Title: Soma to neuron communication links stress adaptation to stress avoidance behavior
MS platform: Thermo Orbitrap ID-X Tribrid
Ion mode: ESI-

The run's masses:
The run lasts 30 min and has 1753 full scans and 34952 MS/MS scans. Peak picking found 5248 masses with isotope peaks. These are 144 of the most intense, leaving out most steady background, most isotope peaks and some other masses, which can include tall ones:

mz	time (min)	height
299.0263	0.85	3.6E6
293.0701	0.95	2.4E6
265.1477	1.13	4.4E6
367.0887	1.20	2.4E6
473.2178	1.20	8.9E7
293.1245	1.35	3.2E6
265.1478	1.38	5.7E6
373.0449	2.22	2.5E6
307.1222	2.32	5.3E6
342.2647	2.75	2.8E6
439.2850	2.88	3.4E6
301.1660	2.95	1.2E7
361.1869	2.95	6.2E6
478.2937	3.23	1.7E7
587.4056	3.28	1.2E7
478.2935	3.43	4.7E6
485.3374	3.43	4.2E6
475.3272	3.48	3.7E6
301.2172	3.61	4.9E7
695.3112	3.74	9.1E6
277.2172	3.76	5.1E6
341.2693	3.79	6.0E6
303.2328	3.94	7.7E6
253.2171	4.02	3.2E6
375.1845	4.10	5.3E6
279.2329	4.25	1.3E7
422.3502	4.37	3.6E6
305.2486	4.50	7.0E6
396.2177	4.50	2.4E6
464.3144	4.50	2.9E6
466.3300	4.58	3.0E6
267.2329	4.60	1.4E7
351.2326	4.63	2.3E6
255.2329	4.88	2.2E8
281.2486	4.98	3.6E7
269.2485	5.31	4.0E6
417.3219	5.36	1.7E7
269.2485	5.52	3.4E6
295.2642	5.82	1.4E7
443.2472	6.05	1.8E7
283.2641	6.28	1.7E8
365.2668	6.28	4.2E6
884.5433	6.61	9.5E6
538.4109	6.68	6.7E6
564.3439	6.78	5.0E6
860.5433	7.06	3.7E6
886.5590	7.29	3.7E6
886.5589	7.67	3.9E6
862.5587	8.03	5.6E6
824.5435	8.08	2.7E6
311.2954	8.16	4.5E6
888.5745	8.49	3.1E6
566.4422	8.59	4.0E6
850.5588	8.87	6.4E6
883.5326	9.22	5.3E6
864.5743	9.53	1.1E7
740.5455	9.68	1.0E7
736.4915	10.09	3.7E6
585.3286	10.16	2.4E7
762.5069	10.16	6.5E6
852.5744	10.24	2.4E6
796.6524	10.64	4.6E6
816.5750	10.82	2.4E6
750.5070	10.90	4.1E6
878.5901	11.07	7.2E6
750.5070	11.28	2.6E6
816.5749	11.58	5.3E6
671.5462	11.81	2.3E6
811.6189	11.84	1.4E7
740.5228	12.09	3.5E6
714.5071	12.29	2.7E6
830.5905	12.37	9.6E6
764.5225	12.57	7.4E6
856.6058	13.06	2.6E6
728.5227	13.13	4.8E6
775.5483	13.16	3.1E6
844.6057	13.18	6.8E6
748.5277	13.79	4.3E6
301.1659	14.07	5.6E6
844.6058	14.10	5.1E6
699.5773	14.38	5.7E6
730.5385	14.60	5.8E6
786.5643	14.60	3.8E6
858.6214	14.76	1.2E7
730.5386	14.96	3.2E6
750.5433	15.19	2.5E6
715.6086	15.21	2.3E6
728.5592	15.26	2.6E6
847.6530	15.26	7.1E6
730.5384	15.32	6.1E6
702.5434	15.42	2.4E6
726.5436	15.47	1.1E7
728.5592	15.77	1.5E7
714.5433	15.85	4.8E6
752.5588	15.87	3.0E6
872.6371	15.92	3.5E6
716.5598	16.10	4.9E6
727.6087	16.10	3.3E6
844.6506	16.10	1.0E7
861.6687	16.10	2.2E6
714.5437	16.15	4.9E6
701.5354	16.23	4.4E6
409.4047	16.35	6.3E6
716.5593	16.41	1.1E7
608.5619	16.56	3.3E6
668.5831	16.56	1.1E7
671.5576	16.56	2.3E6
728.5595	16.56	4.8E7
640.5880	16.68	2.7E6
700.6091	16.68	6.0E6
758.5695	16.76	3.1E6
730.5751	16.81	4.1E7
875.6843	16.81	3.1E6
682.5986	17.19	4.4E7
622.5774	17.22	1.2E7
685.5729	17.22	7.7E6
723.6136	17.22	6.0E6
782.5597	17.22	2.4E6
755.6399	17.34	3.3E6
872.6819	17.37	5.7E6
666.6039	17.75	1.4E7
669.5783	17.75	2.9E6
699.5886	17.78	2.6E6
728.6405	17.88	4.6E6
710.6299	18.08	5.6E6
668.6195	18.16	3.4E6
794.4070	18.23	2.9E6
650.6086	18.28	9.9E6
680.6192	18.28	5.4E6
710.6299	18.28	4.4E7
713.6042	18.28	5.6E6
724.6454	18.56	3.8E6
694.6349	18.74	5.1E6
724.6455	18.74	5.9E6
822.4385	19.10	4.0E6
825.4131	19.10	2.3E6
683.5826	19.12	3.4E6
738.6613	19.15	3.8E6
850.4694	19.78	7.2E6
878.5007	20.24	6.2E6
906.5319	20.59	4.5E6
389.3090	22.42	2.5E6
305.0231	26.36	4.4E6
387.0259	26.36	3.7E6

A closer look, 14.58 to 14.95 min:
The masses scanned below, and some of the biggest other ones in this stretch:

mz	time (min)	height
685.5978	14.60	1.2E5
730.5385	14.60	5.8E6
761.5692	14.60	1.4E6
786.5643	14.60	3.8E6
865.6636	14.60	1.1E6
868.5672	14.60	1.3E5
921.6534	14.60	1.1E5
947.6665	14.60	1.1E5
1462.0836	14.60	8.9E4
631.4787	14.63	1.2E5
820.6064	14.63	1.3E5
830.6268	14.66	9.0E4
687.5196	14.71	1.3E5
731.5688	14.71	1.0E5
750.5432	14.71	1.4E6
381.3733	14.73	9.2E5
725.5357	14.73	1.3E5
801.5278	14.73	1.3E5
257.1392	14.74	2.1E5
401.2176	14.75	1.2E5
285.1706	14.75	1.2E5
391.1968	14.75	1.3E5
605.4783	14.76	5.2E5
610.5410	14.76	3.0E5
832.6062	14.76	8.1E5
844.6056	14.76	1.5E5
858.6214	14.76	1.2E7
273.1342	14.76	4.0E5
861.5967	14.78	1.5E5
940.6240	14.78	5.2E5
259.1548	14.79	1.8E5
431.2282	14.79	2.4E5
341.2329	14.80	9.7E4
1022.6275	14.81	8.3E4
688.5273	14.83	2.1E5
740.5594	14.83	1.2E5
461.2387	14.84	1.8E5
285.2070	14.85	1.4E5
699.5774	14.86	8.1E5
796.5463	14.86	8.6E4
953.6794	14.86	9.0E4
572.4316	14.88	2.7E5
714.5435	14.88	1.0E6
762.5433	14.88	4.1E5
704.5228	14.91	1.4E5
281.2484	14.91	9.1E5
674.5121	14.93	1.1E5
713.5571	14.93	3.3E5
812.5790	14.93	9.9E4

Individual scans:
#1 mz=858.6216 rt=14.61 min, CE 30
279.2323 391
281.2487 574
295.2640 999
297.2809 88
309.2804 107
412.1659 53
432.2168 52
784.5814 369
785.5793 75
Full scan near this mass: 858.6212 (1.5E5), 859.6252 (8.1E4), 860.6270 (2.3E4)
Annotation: The fragments point to phosphatidylcholine: PC 18:1_19:1, C45H86NO8P, [M+CH3COO]-.
Peak assignments:
m/z 279.2323 C18H31O2-
m/z 281.2487 C18H33O2-
m/z 295.2640 C19H35O2-
m/z 309.2804 C20H37O2-

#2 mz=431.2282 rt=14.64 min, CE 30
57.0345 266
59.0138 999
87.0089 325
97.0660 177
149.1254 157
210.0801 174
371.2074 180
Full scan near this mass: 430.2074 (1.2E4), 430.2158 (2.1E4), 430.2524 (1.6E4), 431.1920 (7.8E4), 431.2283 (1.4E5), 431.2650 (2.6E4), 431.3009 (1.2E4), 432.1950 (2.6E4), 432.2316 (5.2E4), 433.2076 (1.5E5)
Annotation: Ion formula C21H35O9-; adduct and structure open.
Peak assignments:
m/z 57.0345 C3H5O-
m/z 59.0138 C2H3O2-
m/z 87.0089 C3H3O3-
m/z 97.0660 C6H9O-
m/z 371.2074 C19H31O7-

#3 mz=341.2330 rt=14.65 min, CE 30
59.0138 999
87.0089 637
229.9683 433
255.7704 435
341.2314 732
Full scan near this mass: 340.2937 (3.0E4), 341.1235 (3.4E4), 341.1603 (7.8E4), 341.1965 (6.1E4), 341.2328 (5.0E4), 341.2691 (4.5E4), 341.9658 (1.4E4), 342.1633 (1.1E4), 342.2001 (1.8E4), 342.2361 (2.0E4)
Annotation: Ion formula C19H33O5-; adduct and structure open.
Peak assignments:
m/z 59.0138 C2H3O2-
m/z 87.0089 C3H3O3-
m/z 341.2314 precursor

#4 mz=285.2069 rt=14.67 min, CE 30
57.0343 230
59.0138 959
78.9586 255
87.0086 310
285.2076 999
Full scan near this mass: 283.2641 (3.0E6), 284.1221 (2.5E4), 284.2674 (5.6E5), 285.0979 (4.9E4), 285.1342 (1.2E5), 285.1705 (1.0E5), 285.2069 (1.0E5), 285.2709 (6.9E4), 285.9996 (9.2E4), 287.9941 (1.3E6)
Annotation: Ion formula C16H29O4-; adduct and structure open.
Peak assignments:
m/z 57.0343 C3H5O-
m/z 59.0138 C2H3O2-
m/z 87.0086 C3H3O3-
m/z 285.2076 precursor

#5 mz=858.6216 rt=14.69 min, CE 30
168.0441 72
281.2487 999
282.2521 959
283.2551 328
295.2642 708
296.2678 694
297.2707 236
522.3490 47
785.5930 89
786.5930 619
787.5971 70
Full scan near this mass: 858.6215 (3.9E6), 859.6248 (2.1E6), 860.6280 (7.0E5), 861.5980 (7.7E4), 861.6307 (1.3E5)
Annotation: Ion formula probably C47H89NO10P-.

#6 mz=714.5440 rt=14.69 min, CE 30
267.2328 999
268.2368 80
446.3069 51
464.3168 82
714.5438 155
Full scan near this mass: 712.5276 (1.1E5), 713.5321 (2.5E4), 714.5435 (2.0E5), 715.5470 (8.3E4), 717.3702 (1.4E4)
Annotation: Likely formula C40H78NO7P ([M-H]-, ion C40H77NO7P-).
Peak assignments:
m/z 267.2328 C17H31O2-
m/z 714.5438 precursor

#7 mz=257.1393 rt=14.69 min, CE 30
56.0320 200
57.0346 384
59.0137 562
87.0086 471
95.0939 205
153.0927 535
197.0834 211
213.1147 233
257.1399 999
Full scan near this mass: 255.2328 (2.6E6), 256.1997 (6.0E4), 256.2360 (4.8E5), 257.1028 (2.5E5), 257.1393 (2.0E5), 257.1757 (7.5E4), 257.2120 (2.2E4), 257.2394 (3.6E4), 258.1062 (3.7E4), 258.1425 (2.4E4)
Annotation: Ion formula C13H21O5-; adduct and structure open.
Peak assignments:
m/z 57.0346 C3H5O-
m/z 59.0137 C2H3O2-
m/z 87.0086 C3H3O3-
m/z 153.0927 C9H13O2-
m/z 257.1399 precursor

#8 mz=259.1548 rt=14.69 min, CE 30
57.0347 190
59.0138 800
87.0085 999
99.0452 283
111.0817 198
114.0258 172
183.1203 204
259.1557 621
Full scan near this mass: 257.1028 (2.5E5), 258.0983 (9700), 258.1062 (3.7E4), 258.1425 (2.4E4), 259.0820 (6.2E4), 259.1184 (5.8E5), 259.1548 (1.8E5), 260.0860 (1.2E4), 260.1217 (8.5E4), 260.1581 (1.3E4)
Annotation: Ion formula C13H23O5-; adduct and structure open.
Peak assignments:
m/z 57.0347 C3H5O-
m/z 59.0138 C2H3O2-
m/z 87.0085 C3H3O3-
m/z 99.0452 C5H7O2-
m/z 111.0817 C7H11O-
m/z 259.1557 precursor

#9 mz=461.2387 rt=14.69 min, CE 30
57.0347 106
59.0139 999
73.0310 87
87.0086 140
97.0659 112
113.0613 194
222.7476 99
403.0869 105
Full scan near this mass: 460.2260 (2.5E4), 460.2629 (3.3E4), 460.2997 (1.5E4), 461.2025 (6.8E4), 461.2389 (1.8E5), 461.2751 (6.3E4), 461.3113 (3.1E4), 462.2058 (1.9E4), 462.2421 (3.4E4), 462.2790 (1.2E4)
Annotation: Ion formula probably C22H37O10-.
Peak assignments:
m/z 57.0347 C3H5O-
m/z 59.0139 C2H3O2-
m/z 87.0086 C3H3O3-
m/z 97.0659 C6H9O-
m/z 113.0613 C6H9O2-

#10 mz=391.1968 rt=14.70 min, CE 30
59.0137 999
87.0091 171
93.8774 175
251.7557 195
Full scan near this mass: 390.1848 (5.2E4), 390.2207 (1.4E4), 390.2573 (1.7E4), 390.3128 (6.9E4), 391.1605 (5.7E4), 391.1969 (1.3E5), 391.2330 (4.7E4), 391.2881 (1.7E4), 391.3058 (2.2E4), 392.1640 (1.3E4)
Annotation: Ion formula probably C18H31O9-. The spectrum may be mixed.
Peak assignments:
m/z 59.0137 C2H3O2-
m/z 87.0091 C3H3O3-

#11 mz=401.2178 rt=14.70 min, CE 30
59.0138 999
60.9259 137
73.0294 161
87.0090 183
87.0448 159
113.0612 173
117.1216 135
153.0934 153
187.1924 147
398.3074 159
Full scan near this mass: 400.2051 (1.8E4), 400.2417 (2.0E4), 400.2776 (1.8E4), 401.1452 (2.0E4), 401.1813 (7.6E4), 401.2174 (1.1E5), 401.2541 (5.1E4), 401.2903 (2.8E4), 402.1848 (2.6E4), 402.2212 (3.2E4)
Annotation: Ion formula C20H33O8-; adduct and structure open.
Peak assignments:
m/z 59.0138 C2H3O2-
m/z 73.0294 C3H5O2-
m/z 87.0090 C3H3O3-
m/z 87.0448 C4H7O2-
m/z 113.0612 C6H9O2-

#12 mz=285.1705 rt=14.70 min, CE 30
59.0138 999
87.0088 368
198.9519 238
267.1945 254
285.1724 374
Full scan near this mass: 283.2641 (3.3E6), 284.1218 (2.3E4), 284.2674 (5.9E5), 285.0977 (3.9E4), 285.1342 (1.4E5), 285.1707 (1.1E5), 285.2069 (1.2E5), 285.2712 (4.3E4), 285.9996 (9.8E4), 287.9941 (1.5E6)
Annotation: Ion formula probably C15H25O5-. The spectrum may be mixed.
Peak assignments:
m/z 59.0138 C2H3O2-
m/z 87.0088 C3H3O3-
m/z 285.1724 precursor

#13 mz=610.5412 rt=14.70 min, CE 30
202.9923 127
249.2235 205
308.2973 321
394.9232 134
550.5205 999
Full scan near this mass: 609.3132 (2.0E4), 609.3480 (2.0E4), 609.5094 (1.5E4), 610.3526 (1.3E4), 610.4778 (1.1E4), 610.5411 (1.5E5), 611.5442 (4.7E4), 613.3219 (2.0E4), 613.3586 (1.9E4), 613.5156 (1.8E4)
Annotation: Probably Cer 35:1;O2, C35H69NO3, as [M+CH3COO]-.
Peak assignments:
m/z 550.5205 C35H68NO3-

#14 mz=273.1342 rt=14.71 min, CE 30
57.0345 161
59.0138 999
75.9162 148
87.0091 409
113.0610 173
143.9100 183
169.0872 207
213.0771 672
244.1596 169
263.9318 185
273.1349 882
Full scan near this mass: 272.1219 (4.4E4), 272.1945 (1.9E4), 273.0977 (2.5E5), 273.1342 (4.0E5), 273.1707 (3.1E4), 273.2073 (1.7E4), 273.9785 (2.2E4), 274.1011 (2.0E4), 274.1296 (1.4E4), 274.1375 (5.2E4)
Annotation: Ion formula C13H21O6-; adduct and structure open.
Peak assignments:
m/z 57.0345 C3H5O-
m/z 59.0138 C2H3O2-
m/z 87.0091 C3H3O3-
m/z 113.0610 C6H9O2-
m/z 169.0872 C9H13O3-
m/z 213.0771 C10H13O5-
m/z 273.1349 precursor

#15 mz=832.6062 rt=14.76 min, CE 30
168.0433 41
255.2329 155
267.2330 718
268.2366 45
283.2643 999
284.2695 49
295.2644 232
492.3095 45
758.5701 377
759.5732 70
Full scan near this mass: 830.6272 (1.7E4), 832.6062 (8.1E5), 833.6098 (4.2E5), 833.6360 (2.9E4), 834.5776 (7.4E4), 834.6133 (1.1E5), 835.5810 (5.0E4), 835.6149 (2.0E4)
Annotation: Lipid: PC 17:1_18:0 (C43H84NO8P, [M+CH3COO]-).
Peak assignments:
m/z 168.0433 C4H11NO4P-
m/z 255.2329 C16H31O2-
m/z 267.2330 C17H31O2-
m/z 283.2643 C18H35O2-
m/z 295.2644 C19H35O2-
m/z 492.3095 C24H47NO7P-
m/z 758.5701 C42H81NO8P-

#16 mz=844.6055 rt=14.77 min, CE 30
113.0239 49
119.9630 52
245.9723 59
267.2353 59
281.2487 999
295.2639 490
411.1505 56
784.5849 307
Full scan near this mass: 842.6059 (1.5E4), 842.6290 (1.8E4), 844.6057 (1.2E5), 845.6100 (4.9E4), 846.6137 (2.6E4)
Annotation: Fragments are those of a phosphatidylcholine. Mass fits PC 18:1_19:1, C45H86NO8P, as [M+HCOO]-.
Peak assignments:
m/z 113.0239 C5H5O3-
m/z 281.2487 C18H33O2-
m/z 295.2639 C19H35O2-
m/z 784.5849 C44H83NO8P-

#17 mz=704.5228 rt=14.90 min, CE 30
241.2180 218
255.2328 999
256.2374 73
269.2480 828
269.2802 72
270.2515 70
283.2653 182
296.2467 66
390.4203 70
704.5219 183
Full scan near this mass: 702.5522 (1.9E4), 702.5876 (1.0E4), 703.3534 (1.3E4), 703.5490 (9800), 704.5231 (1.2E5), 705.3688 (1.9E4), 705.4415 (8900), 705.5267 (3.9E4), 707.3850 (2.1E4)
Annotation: [M-H]- of PE 33:0, C38H76NO8P.
Peak assignments:
m/z 241.2180 C15H29O2-
m/z 255.2328 C16H31O2-
m/z 269.2480 C17H33O2-
m/z 704.5219 precursor

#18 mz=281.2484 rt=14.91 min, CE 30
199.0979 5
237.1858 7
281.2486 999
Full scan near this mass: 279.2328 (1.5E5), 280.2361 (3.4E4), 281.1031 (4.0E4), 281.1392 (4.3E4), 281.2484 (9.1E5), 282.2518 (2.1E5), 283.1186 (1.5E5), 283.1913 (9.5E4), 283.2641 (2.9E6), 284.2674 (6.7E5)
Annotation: Ion formula C18H33O2-; adduct and structure open. Possibly formed in the source.
Peak assignments:
m/z 237.1858 C15H25O2-
m/z 281.2486 precursor

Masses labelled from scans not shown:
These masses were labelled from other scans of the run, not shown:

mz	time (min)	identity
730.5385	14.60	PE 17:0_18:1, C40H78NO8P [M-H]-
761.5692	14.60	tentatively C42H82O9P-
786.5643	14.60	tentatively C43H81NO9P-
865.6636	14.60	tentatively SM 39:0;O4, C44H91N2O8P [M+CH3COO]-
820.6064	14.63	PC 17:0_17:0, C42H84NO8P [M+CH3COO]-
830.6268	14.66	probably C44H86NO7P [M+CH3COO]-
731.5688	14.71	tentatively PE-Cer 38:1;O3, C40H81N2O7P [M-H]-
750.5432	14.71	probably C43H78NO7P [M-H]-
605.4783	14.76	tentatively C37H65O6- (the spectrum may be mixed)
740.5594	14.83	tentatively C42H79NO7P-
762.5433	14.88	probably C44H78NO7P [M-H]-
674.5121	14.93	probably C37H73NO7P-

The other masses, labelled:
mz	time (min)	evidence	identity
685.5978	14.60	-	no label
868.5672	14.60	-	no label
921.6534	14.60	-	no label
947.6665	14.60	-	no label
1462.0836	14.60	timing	probably [2M-H]- of the molecule that gives 730.5385 (PE 17:0_18:1)
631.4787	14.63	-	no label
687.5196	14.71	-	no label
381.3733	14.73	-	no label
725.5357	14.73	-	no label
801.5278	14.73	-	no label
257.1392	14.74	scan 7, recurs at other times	C13H21O5- (perhaps background, or a peak's tail)
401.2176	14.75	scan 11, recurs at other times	C20H33O8- (perhaps background, or a peak's tail)
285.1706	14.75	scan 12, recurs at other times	tentatively C15H25O5- (the spectrum may be mixed) (perhaps background, or a peak's tail)
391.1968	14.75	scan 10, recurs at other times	tentatively C18H31O9- (the spectrum may be mixed) (perhaps background, or a peak's tail)
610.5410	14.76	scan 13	likely Cer 35:1;O2, C35H69NO3 [M+CH3COO]-
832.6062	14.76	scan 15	PC 17:1_18:0, C43H84NO8P [M+CH3COO]-
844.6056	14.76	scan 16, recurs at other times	PC 18:1_19:1, C45H86NO8P [M+HCOO]- (perhaps background, or a peak's tail)
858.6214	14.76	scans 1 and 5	PC 18:1_19:1, C45H86NO8P [M+CH3COO]-
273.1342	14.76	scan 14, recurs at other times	C13H21O6- (perhaps background, or a peak's tail)
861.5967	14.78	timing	probably [M+NO3]- of the molecule that gives 858.6214 (PC 18:1_19:1)
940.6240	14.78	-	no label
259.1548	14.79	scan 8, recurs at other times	C13H23O5- (perhaps background, or a peak's tail)
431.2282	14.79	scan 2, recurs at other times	C21H35O9- (perhaps background, or a peak's tail)
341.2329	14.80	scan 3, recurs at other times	C19H33O5- (perhaps background, or a peak's tail)
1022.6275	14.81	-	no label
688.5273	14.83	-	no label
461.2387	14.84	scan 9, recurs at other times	tentatively C22H37O10- (perhaps background, or a peak's tail)
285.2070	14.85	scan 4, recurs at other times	C16H29O4- (perhaps background, or a peak's tail)
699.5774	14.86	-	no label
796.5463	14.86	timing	probably [M-H+CH3COONa]- of the molecule that gives 714.5435 (C40H78NO7P)
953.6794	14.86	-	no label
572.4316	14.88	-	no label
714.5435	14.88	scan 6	probably C40H78NO7P [M-H]-
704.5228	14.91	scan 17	PE 33:0, C38H76NO8P [M-H]-
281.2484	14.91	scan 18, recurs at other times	probably C18H33O2- (perhaps background, or a peak's tail)
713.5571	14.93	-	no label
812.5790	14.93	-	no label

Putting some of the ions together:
- At 14.60 min, 2 masses probably come from one molecule, PE 17:0_18:1 (C40H78NO8P): 730.5385 [M-H]- and 1462.0836 [2M-H]-.
- At 14.76 min, 2 masses probably come from one molecule, PC 18:1_19:1 (C45H86NO8P): 858.6214 [M+CH3COO]- and 861.5967 [M+NO3]-.
- At 14.88 min, 2 masses probably come from one molecule, C40H78NO7P: 714.5435 [M-H]- and 796.5463 [M-H+CH3COONa]-.